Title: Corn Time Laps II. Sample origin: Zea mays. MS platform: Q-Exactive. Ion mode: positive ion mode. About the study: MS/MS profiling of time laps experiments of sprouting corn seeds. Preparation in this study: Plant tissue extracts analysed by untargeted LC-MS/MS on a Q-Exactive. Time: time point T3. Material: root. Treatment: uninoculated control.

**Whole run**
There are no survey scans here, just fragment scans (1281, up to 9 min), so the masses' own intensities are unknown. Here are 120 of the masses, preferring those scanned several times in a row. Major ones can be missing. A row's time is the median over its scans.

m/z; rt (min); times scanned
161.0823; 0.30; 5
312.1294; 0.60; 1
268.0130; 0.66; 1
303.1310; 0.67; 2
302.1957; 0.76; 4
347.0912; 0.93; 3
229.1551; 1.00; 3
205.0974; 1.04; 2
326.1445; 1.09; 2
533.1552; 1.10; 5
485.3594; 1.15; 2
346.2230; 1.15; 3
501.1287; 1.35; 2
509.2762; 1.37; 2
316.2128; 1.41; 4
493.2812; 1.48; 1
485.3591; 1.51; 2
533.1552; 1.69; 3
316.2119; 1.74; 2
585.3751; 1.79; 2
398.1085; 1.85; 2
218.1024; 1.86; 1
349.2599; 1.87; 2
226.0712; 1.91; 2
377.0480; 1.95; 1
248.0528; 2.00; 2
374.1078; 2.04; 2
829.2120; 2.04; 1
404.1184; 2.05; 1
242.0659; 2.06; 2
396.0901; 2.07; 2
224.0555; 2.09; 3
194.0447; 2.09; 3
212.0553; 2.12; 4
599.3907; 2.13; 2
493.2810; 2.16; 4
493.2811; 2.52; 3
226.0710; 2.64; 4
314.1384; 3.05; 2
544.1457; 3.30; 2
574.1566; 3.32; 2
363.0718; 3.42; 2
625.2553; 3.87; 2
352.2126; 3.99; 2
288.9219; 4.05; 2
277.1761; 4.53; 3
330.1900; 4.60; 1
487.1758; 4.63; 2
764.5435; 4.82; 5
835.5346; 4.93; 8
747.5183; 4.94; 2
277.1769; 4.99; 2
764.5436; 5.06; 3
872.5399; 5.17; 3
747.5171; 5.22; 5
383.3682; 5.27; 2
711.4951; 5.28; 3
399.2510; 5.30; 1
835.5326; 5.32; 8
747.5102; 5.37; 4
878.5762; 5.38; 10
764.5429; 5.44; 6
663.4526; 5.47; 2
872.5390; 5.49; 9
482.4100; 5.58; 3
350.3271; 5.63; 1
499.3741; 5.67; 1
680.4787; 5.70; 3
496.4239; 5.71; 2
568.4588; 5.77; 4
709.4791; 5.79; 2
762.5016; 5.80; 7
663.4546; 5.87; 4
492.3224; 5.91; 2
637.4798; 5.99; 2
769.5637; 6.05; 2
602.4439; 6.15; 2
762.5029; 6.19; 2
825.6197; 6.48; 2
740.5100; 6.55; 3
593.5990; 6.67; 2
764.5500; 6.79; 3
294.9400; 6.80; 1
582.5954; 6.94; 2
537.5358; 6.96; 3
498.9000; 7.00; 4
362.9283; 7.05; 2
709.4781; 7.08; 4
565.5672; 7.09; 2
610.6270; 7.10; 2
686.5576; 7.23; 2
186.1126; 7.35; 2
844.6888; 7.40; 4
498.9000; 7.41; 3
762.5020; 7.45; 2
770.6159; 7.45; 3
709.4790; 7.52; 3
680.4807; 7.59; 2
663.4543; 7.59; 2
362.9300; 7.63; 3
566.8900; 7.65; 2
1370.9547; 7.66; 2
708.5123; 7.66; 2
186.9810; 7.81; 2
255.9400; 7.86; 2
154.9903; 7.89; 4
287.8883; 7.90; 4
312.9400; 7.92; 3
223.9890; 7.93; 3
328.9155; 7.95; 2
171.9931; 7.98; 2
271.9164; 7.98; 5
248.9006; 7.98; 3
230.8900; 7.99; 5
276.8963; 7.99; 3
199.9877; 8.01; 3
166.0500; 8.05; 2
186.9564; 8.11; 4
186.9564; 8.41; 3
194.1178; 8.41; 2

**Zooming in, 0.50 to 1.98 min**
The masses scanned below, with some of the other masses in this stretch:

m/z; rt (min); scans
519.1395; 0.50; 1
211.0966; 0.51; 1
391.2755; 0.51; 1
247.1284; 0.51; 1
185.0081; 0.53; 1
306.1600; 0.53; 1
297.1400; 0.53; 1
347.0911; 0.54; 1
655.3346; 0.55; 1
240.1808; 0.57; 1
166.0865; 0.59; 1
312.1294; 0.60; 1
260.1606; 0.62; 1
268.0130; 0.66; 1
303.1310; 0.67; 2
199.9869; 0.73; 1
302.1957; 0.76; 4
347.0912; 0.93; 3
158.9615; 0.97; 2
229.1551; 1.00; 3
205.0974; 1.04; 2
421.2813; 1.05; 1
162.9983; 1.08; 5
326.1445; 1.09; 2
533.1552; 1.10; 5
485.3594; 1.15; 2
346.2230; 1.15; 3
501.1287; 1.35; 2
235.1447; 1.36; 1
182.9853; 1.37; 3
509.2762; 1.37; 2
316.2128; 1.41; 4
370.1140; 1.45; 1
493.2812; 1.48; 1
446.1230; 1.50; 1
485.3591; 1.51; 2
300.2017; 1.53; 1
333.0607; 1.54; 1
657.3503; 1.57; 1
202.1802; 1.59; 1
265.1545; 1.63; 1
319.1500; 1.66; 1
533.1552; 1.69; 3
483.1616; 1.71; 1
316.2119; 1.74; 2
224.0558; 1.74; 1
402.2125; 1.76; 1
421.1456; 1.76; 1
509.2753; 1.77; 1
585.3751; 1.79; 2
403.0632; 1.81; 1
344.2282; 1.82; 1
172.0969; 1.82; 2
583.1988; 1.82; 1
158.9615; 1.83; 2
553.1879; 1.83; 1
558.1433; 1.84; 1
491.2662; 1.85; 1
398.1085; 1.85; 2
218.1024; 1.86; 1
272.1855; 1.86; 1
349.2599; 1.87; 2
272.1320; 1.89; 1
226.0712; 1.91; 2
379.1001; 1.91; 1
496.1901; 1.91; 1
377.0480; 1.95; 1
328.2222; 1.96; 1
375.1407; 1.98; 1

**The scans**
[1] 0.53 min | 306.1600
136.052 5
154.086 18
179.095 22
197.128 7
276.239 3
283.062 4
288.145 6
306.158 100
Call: No confident match or formula.

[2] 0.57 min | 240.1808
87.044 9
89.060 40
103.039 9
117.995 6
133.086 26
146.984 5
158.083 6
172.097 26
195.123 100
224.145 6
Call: Likely formula C10H22O5 ([M+NH4]+, ion C10H26NO5+). (p = 0.91). Likely class: Organooxygen compounds. A better scan would help confirm this.
Peak formulas, by exact mass:
  87.044 = C4H7O2+
  89.060 = C4H9O2+
  103.039 = C4H7O3+
  195.123 = C8H19O5+
Possible structures for C10H22O5 [M+NH4]+ (probability):
  3,6,9,12-Tetraoxatetradecan-1-ol, CCOCCOCCOCCOCCO 46%
  not listed 54%

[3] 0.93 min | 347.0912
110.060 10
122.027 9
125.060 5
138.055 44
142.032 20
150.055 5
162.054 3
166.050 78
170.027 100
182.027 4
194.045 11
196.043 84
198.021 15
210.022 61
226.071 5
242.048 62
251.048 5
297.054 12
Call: Likely formula C13H18N2O7S ([M+H]+, ion C13H19N2O7S+). (p = 0.86).
Peak formulas, by exact mass:
  110.060 = C6H8NO+
  122.027 = C3H8NO2S+
  125.060 = C7H9O2+
  138.055 = C7H8NO2+
  142.032 = C6H8NOS+
  150.055 = C8H8NO2+
  166.050 = C8H8NO3+
  170.027 = C7H8NO2S+
  194.045 = C9H8NO4+
  196.043 = C9H10NO2S+
  198.021 = C8H8NO3S+
  210.022 = C9H8NO3S+
  226.071 = C10H12NO5+
  242.048 = C10H12NO4S+
  251.048 = C11H11N2O3S+
  297.054 = C12H13N2O5S+

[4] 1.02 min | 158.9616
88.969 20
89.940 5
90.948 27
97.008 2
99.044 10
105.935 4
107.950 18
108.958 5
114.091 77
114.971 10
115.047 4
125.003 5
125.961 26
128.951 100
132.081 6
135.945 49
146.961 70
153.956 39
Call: Reads as salt cluster ion. (p = 0.80)

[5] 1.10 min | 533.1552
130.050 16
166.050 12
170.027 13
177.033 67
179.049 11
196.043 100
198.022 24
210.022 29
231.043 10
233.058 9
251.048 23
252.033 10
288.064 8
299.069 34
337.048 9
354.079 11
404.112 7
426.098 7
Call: Likely formula C20H28N4O11S ([M+H]+, ion C20H29N4O11S+). (p = 0.81).
Peak formulas, by exact mass:
  130.050 = C5H8NO3+
  166.050 = C8H8NO3+
  170.027 = C7H8NO2S+
  196.043 = C9H10NO2S+
  198.022 = C8H8NO3S+
  210.022 = C9H8NO3S+
  252.033 = C11H10NO4S+
  288.064 = C10H14N3O5S+
  299.069 = C12H15N2O5S+
  337.048 = C14H13N2O6S+
  404.112 = C15H22N3O8S+

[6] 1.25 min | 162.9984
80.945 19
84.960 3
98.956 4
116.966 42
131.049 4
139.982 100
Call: Reads as inorganic or metal-containing ion. (p = 0.80)

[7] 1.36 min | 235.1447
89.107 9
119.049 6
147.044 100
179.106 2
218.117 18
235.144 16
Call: Likely Coumaroyl putrescin, NCCCCNC(=O)C=Cc1ccc(O)cc1 (C13H18N2O2, [M+H]+). (p = 0.89). Likely class: Cinnamic acids and derivatives.
Peak formulas, by exact mass:
  89.107 = C4H13N2+ (*NCCCCN)
  119.049 = C8H7O+ (*C=Cc1ccc(O)cc1)
  147.044 = C9H7O2+ coumaroyl acylium
  218.117 = C13H16NO2+
  235.144 = C13H19N2O2+ (precursor)
Possible structures for C13H18N2O2 [M+H]+ (probability):
  Coumaroyl putrescin, NCCCCNC(=O)C=Cc1ccc(O)cc1 89%
  not listed 11%

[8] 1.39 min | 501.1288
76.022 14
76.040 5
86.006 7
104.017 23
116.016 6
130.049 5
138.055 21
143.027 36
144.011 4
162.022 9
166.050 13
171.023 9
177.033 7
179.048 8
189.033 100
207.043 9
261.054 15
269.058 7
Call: Ion formula probably C19H25N4O10S+. (p = 0.64).
Peak formulas, by exact mass:
  76.022 = C2H6NS+
  76.040 = C2H6NO2+
  86.006 = C3H4NS+
  104.017 = C3H6NOS+
  116.016 = C4H6NOS+
  130.049 = C5H8NO3+
  138.055 = C7H8NO2+
  143.027 = C5H7N2OS+
  144.011 = C5H6NO2S+
  162.022 = C5H8NO3S+
  166.050 = C8H8NO3+
  179.048 = C5H11N2O3S+
  269.058 = C11H13N2O4S+

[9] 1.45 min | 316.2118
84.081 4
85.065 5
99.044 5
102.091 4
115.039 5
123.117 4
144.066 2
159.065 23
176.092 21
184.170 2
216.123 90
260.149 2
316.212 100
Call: Tentatively COC(=O)CCC(=O)OCCN1C(C)(C)CC(O)CC1(C)C (C16H29NO5, [M+H]+). (p = 0.66).
Peak formulas, by exact mass:
  84.081 = C5H10N+
  85.065 = C5H9O+
  99.044 = C5H7O2+
  102.091 = C5H12NO+
  115.039 = C5H7O3+
  159.065 = C7H11O4+
  176.092 = C7H14NO4+
  216.123 = C10H18NO4+
  316.212 = C16H30NO5+ (precursor)
Possible structures for C16H29NO5 [M+H]+ (probability):
  COC(=O)CCC(=O)OCCN1C(C)(C)CC(O)CC1(C)C 66%
  C=C(CC(=O)OC)OOCCN1C(C)(C)CC(O)CC1(C)C 6%
  COC(=O)CCC(=O)OCCN1C(C)(C)CCC(O)C1(C)C 3%
  not listed 25%

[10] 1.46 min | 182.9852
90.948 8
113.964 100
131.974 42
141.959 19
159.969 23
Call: Reads as inorganic or metal-containing ion. (p = 0.80)

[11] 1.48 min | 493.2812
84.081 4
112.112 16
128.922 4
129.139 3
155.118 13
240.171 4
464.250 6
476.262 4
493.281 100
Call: Likely formula C28H36N4O4 ([M+H]+, ion C28H37N4O4+). (p = 0.75).
Peak formulas, by exact mass:
  84.081 = C5H10N+
  112.112 = C7H14N+
  129.139 = C7H17N2+
  155.118 = C8H15N2O+
  240.171 = C12H22N3O2+
  493.281 = C28H37N4O4+ (precursor)
Possible structures for C28H36N4O4 [M+H]+ (probability):
  O=C1C2c3cc(ccc3OC2c2ccc(O)cc2)C2CC(O)=NCCCN1CCCCNCCCN2 38%
  O=C1CC2NCCCNCCCCN(CCCN1)C(=O)C1c3c(cccc32)OC1c1ccc(O)cc1 6%
  not listed 56%

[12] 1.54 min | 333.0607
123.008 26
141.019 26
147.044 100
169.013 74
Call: Likely formula C16H12O8 ([M+H]+, ion C16H13O8+). (p = 0.83).
Peak formulas, by exact mass:
  141.019 = C6H5O4+
  147.044 = C9H7O2+
  169.013 = C7H5O5+
Possible structures for C16H12O8 [M+H]+ (probability):
  O=C(O)C=Cc1ccc(OC(=O)c2cc(O)c(O)c(O)c2O)cc1 (in silico) 17%
  not listed 83%

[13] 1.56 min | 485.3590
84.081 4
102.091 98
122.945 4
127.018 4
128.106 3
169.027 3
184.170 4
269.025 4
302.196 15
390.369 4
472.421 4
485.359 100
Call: Likely CC1(C)CC(OC(=O)CCC(=O)OC2CC(C)(C)N(CCO)C(C)(C)C2)CC(C)(C)N1CCO (C26H48N2O6, [M+H]+). (p = 0.70). Likely class: Piperidines.
Peak formulas, by exact mass:
  102.091 = C5H12NO+
  184.170 = C11H22NO+ (*C1CC(C)(C)N(CCO)C(C)(C)C1)
  302.196 = C15H28NO5+ (*OC(=O)CCC(=O)OC1CC(C)(C)N(CCO)C(C)(C)C1)
  485.359 = C26H49N2O6+ (precursor)
Possible structures for C26H48N2O6 [M+H]+ (probability):
  CC1(C)CC(OC(=O)CCC(=O)OC2CC(C)(C)N(CCO)C(C)(C)C2)CC(C)(C)N1CCO 70%
  CCON1C(C)(C)CC(OC(=O)CCC(=O)OC2CC(C)(C)N(OCC)C(C)(C)C2)CC1(C)C 4%
  not listed 26%

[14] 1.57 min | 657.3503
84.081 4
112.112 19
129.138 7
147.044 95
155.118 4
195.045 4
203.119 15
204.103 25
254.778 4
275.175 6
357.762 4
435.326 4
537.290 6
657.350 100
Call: Ion formula probably C34H49N4O9+. (p = 0.74).
Peak formulas, by exact mass:
  112.112 = C7H14N+
  129.138 = C7H17N2+
  147.044 = C9H7O2+
  204.103 = C12H14NO2+
  275.175 = C16H23N2O2+
  435.326 = C30H43O2+
  537.290 = C26H41N4O8+
  657.350 = C34H49N4O9+ (precursor)
Possible structures for C34H48N4O9 [M+H]+ (probability):
  O=C1CC(c2ccc(O)cc2)NCCCNCCCCN(C(=O)C=Cc2ccc(OC3OC(CO)C(O)C(O)C3O)cc2)CCCN1 (in silico) 11%
  O=C1CC(c2ccc(OC3OC(CO)C(O)C(O)C3O)cc2)NCCCNCCCCN(C(=O)C=Cc2ccc(O)cc2)CCCN1 (in silico) 3%
  not listed 86%

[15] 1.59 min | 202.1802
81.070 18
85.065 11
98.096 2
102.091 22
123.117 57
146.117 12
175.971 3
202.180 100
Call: Likely 4-Hydroxy-1-(2-hydroxyethyl)-2,2,6,6-tetramethylpiperidine, CC1(C)CC(O)CC(C)(C)N1CCO (C11H23NO2, [M+H]+). (p = 0.80).
Peak formulas, by exact mass:
  81.070 = C6H9+
  85.065 = C5H9O+
  98.096 = C6H12N+
  102.091 = C5H12NO+
  123.117 = C9H15+
  146.117 = C7H16NO2+
  202.180 = C11H24NO2+ (precursor)
Possible structures for C11H23NO2 [M+H]+ (probability):
  4-Hydroxy-1-(2-hydroxyethyl)-2,2,6,6-tetramethylpiperidine, CC1(C)CC(O)CC(C)(C)N1CCO 80%
  1-(1-hydroxyethyl)-2,2,6,6-tetramethylpiperidin-4-ol, CC(O)N1C(C)(C)CC(O)CC1(C)C 5%
  not listed 15%

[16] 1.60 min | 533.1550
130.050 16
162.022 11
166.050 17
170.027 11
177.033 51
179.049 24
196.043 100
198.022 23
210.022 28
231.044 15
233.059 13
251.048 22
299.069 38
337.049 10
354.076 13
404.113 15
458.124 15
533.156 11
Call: Likely formula C20H28N4O11S ([M+H]+, ion C20H29N4O11S+). (p = 0.81).
Peak formulas, by exact mass:
  130.050 = C5H8NO3+
  162.022 = C5H8NO3S+
  166.050 = C8H8NO3+
  170.027 = C7H8NO2S+
  196.043 = C9H10NO2S+
  198.022 = C8H8NO3S+
  210.022 = C9H8NO3S+
  299.069 = C12H15N2O5S+
  337.049 = C14H13N2O6S+
  404.113 = C15H22N3O8S+
  458.124 = C18H24N3O9S+
  533.156 = C20H29N4O11S+ (precursor)

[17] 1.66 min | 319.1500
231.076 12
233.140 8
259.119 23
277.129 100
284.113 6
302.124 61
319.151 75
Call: Ion formula probably C14H19N6O3+. (p = 0.77).
Peak formulas, by exact mass:
  231.076 = C12H11N2O3+
  233.140 = C12H17N4O+
  259.119 = C13H15N4O2+
  277.129 = C13H17N4O3+
  284.113 = C14H14N5O2+
  302.124 = C14H16N5O3+
  319.151 = C14H19N6O3+ (precursor)

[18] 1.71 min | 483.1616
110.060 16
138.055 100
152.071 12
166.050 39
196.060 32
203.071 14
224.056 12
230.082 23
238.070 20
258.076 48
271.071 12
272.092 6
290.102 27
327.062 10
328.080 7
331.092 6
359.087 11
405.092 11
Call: Ion formula probably C21H27N2O11+. (p = 0.62).
Peak formulas, by exact mass:
  110.060 = C6H8NO+
  138.055 = C7H8NO2+
  152.071 = C8H10NO2+
  166.050 = C8H8NO3+
  196.060 = C9H10NO4+
  203.071 = C12H11O3+
  224.056 = C10H10NO5+
  230.082 = C13H12NO3+
  258.076 = C14H12NO4+
  271.071 = C14H11N2O4+
  272.092 = C15H14NO4+
  290.102 = C15H16NO5+
  331.092 = C16H15N2O6+
  405.092 = C18H17N2O9+

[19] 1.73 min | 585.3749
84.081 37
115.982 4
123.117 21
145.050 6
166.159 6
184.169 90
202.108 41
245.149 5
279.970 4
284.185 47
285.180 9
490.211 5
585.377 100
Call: Likely formula C30H52N2O9 ([M+H]+, ion C30H53N2O9+). A better scan would help confirm this. (p = 0.73).
Peak formulas, by exact mass:
  84.081 = C5H10N+
  123.117 = C9H15+
  145.050 = C6H9O4+
  166.159 = C11H20N+
  184.169 = C11H22NO+
  202.108 = C9H16NO4+
  245.149 = C11H21N2O4+
  284.185 = C15H26NO4+
  285.180 = C14H25N2O4+
  585.377 = C30H53N2O9+ (precursor)
Possible structures for C30H52N2O9 [M+H]+ (probability):
  CC1(C)CC(O)CC(C)(C)N1CCOC(=O)CCC(=O)OC1CC(C)(C)N(CCOC(=O)CCC(=O)O)C(C)(C)C1 (in silico) 12%
  not listed 88%

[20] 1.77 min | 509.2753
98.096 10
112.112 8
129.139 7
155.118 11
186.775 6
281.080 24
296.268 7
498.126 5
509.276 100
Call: Likely formula C28H36N4O5 ([M+H]+, ion C28H37N4O5+). A better scan would help confirm this. (p = 0.91).
Peak formulas, by exact mass:
  98.096 = C6H12N+
  112.112 = C7H14N+
  129.139 = C7H17N2+
  155.118 = C8H15N2O+
  509.276 = C28H37N4O5+ (precursor)

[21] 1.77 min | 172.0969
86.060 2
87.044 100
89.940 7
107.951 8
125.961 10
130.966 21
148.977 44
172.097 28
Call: Composition C8H14NO3+; not identified further. A better scan would help confirm this. (p = 0.97).
Peak formulas, by exact mass:
  87.044 = C4H7O2+
  172.097 = C8H14NO3+ (precursor)

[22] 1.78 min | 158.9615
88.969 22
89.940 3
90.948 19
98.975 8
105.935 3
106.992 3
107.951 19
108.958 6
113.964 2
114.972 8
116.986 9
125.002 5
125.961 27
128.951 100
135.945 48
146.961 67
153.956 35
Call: Reads as salt cluster ion. (p = 0.80)

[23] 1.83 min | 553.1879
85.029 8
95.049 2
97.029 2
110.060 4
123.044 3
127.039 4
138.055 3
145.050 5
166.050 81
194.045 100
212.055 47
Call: [M+NH4]+ of C21H29NO15; a weak lead is DIBOA dihexose, COc1ccc2c(c1)OC(OC1OC(CO)C(O)C(OC3OC(CO)C(O)C(O)C3O)C1O)C(=O)N2O or something close to it. (p = 0.53). Likely class: Benzoxazines.
Peak formulas, by exact mass:
  85.029 = C4H5O2+
  145.050 = C6H9O4+
  166.050 = C8H8NO3+
  194.045 = C9H8NO4+
  212.055 = C9H10NO5+
Possible structures for C21H29NO15 [M+NH4]+ (probability):
  DIBOA dihexose, COc1ccc2c(c1)OC(OC1OC(CO)C(O)C(OC3OC(CO)C(O)C(O)C3O)C1O)C(=O)N2O 26%
  COc1ccc2c(c1)OC(OC1OC(CO)C(O)C(O)C1O)C(=O)N2OC1OC(CO)C(O)C(O)C1O 13%
  COc1ccc2c(c1)OC(OC1OC(COC3OC(CO)C(O)C(O)C3O)C(O)C(O)C1O)C(=O)N2O (in silico) 5%
  COc1ccc2c(c1)OC(OC1OC(CO)C(OC3OC(CO)C(O)C(O)C3O)C(O)C1O)C(=O)N2O (in silico) 3%
  DIMBOA + O-Hex-Hex, COc1ccc2c(c1)OC(OC1OC(CO)C(O)C(O)C1OC1OC(CO)C(O)C(O)C1O)C(=O)N2O (in silico) 3%
  not listed 50%

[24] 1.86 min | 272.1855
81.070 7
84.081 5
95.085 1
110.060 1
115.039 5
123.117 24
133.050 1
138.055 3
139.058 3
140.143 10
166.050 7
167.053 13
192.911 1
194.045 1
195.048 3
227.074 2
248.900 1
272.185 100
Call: Ion formula probably C14H26NO4+. (p = 0.58).
Peak formulas, by exact mass:
  81.070 = C6H9+
  84.081 = C5H10N+
  115.039 = C5H7O3+
  123.117 = C9H15+
  133.050 = C5H9O4+
  138.055 = C7H8NO2+
  140.143 = C9H18N+
  272.185 = C14H26NO4+ (precursor)

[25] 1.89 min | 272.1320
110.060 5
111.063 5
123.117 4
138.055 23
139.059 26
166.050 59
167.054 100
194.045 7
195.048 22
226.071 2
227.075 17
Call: Precursor loses C2H7N to 227.075. Fragments with one fitting formula: 138.055 C7H8NO2+.

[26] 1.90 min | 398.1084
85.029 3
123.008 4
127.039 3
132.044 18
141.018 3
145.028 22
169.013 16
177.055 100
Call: Likely formula C17H19NO10 ([M+H]+, ion C17H20NO10+). A better scan would help confirm this. (p = 0.92).
Peak formulas, by exact mass:
  132.044 = C8H6NO+
  145.028 = C9H5O2+
  169.013 = C7H5O5+
  177.055 = C10H9O3+
Possible structures for C17H19NO10 [M+H]+ (probability):
  O=C(O)CC(=O)OCC1OC(OC2C(O)=Nc3ccccc32)C(O)C(O)C1O (in silico) 16%
  not listed 84%

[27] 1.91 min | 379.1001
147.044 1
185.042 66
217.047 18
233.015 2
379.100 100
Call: Likely Feruloyl Hexoside, COc1cc(C=CC(=O)OC2OC(CO)C(O)C(O)C2O)ccc1O or a close isomer (C16H20O9, [M+Na]+). (p = 0.81).
Peak formulas, by exact mass:
  185.042 = C6H10NaO5+
  217.047 = C10H10NaO4+
  379.100 = C16H20NaO9+ (precursor)
Possible structures for C16H20O9 [M+Na]+ (probability):
  Feruloyl Hexoside, COc1cc(C=CC(=O)OC2OC(CO)C(O)C(O)C2O)ccc1O 27%
  COc1cc(C=CC(=O)O)ccc1OC1OC(CO)C(O)C(O)C1O 21%
  COc1ccc(C=CC(=O)OC2OC(CO)C(O)C(O)C2O)cc1O 3%
  not listed 49%

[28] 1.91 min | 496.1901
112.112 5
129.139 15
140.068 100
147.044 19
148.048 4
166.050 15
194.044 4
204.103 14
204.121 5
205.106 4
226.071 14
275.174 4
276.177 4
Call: Fragments with one fitting formula: 129.139 C7H17N2+, 112.112 C7H14N+.

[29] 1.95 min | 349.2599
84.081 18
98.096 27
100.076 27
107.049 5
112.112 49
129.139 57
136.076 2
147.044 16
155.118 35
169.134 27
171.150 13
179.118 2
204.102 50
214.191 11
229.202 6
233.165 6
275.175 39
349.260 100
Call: Ion formula probably C19H33N4O2+. (p = 0.61).
Peak formulas, by exact mass:
  84.081 = C5H10N+
  98.096 = C6H12N+
  100.076 = C5H10NO+
  107.049 = C7H7O+
  112.112 = C7H14N+
  129.139 = C7H17N2+
  136.076 = C8H10NO+
  147.044 = C9H7O2+
  155.118 = C8H15N2O+
  169.134 = C9H17N2O+
  171.150 = C9H19N2O+
  179.118 = C10H15N2O+
  204.102 = C12H14NO2+
  214.191 = C11H24N3O+
  229.202 = C11H25N4O+
  233.165 = C14H21N2O+
  275.175 = C16H23N2O2+
  349.260 = C19H33N4O2+ (precursor)
Possible structures for C19H32N4O2 [M+H]+ (probability):
  8-(4-hydroxyphenyl)-1,5,9,13-tetrazacycloheptadecan-6-one, OC1=NCCCNCCCCNCCCNC(c2ccc(O)cc2)C1 (in silico) 9%
  8-(3-hydroxyphenyl)-1,5,9,13-tetrazacycloheptadecan-6-one, O=C1CC(c2cccc(O)c2)NCCCNCCCCNCCCN1 4%
  NCCCNCCCCNCCCNC(=O)C=Cc1ccc(O)cc1 (in silico) 3%
  not listed 84%

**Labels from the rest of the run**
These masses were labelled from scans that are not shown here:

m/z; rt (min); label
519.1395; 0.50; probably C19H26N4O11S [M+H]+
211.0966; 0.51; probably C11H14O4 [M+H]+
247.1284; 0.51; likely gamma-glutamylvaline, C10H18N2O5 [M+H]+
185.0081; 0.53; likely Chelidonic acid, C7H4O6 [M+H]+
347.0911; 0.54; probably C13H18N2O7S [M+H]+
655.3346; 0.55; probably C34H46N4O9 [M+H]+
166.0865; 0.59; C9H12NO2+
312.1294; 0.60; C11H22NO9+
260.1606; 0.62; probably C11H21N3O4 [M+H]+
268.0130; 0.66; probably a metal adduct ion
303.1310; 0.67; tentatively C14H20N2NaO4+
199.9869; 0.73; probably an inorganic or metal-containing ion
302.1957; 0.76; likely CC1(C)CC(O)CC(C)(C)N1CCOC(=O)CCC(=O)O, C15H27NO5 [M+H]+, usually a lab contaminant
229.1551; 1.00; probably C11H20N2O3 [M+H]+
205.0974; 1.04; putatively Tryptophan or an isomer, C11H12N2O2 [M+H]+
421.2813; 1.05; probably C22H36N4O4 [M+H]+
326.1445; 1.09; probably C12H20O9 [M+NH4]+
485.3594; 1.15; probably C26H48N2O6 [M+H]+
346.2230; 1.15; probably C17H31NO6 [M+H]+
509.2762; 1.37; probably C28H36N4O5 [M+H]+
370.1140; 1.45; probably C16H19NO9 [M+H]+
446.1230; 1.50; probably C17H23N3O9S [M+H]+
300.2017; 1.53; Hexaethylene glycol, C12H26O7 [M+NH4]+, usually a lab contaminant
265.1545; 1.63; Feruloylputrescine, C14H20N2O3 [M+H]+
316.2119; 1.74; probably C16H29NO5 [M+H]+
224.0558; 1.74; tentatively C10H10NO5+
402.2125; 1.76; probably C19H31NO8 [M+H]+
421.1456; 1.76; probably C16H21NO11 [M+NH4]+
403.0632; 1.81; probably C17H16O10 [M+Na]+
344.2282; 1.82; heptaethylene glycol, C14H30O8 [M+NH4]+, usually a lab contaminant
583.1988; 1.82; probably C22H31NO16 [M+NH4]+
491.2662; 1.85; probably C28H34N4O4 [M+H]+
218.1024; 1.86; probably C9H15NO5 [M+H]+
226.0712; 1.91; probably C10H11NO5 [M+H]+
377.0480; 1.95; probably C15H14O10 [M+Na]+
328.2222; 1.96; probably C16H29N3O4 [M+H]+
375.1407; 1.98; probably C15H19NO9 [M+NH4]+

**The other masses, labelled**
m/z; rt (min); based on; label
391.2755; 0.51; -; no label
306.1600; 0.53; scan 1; no label
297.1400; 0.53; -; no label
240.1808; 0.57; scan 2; probably C10H22O5 [M+NH4]+
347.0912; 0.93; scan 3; probably C13H18N2O7S [M+H]+
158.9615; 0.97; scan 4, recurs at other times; probably a salt cluster ion (perhaps background, or a peak's tail)
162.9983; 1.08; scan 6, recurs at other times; probably an inorganic or metal-containing ion (perhaps background, or a peak's tail)
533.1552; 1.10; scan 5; probably C20H28N4O11S [M+H]+
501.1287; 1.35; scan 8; tentatively C19H25N4O10S+
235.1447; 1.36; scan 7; likely Coumaroyl putrescin, C13H18N2O2 [M+H]+
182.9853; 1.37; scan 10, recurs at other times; probably an inorganic or metal-containing ion (perhaps background, or a peak's tail)
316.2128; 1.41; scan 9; tentatively COC(=O)CCC(=O)OCCN1C(C)(C)CC(O)CC1(C)C, C16H29NO5 [M+H]+, usually a lab contaminant
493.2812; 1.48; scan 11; probably C28H36N4O4 [M+H]+
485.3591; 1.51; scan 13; likely CC1(C)CC(OC(=O)CCC(=O)OC2CC(C)(C)N(CCO)C(C)(C)C2)CC(C)(C)N1CCO, C26H48N2O6 [M+H]+, usually a lab contaminant
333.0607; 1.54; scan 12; probably C16H12O8 [M+H]+
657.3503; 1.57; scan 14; tentatively C34H49N4O9+
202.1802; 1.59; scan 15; likely 4-Hydroxy-1-(2-hydroxyethyl)-2,2,6,6-tetramethylpiperidine, C11H23NO2 [M+H]+, usually a lab contaminant
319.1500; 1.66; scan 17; tentatively C14H19N6O3+
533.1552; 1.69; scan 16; probably C20H28N4O11S [M+H]+
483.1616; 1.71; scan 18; tentatively C21H27N2O11+
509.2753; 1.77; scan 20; probably C28H36N4O5 [M+H]+
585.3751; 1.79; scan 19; probably C30H52N2O9 [M+H]+
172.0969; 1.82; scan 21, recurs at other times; probably C8H14NO3+ (perhaps background, or a peak's tail)
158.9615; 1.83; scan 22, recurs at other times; probably a salt cluster ion (perhaps background, or a peak's tail)
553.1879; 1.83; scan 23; tentatively DIBOA dihexose or an isomer, C21H29NO15 [M+NH4]+
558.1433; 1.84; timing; probably [M+Na]+ of the molecule that gives 553.1879 (tentatively DIBOA dihexose or an isomer)
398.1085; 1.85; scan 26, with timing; probably [M+NH4]+ of the molecule that gives 403.0632 (C17H16O10)
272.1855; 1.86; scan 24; tentatively C14H26NO4+
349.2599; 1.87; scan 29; tentatively C19H33N4O2+
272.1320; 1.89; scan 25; no label
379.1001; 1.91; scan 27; likely Feruloyl Hexoside or an isomer, C16H20O9 [M+Na]+
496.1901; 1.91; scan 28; no label

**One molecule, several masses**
- At 1.81 min, 2 masses probably come from one molecule, C17H16O10: 403.0632 [M+Na]+ and 398.1085 [M+NH4]+.
- At 1.83 min, 2 masses probably come from one molecule, tentatively DIBOA dihexose or an isomer (C21H29NO15): 553.1879 [M+NH4]+ and 558.1433 [M+Na]+.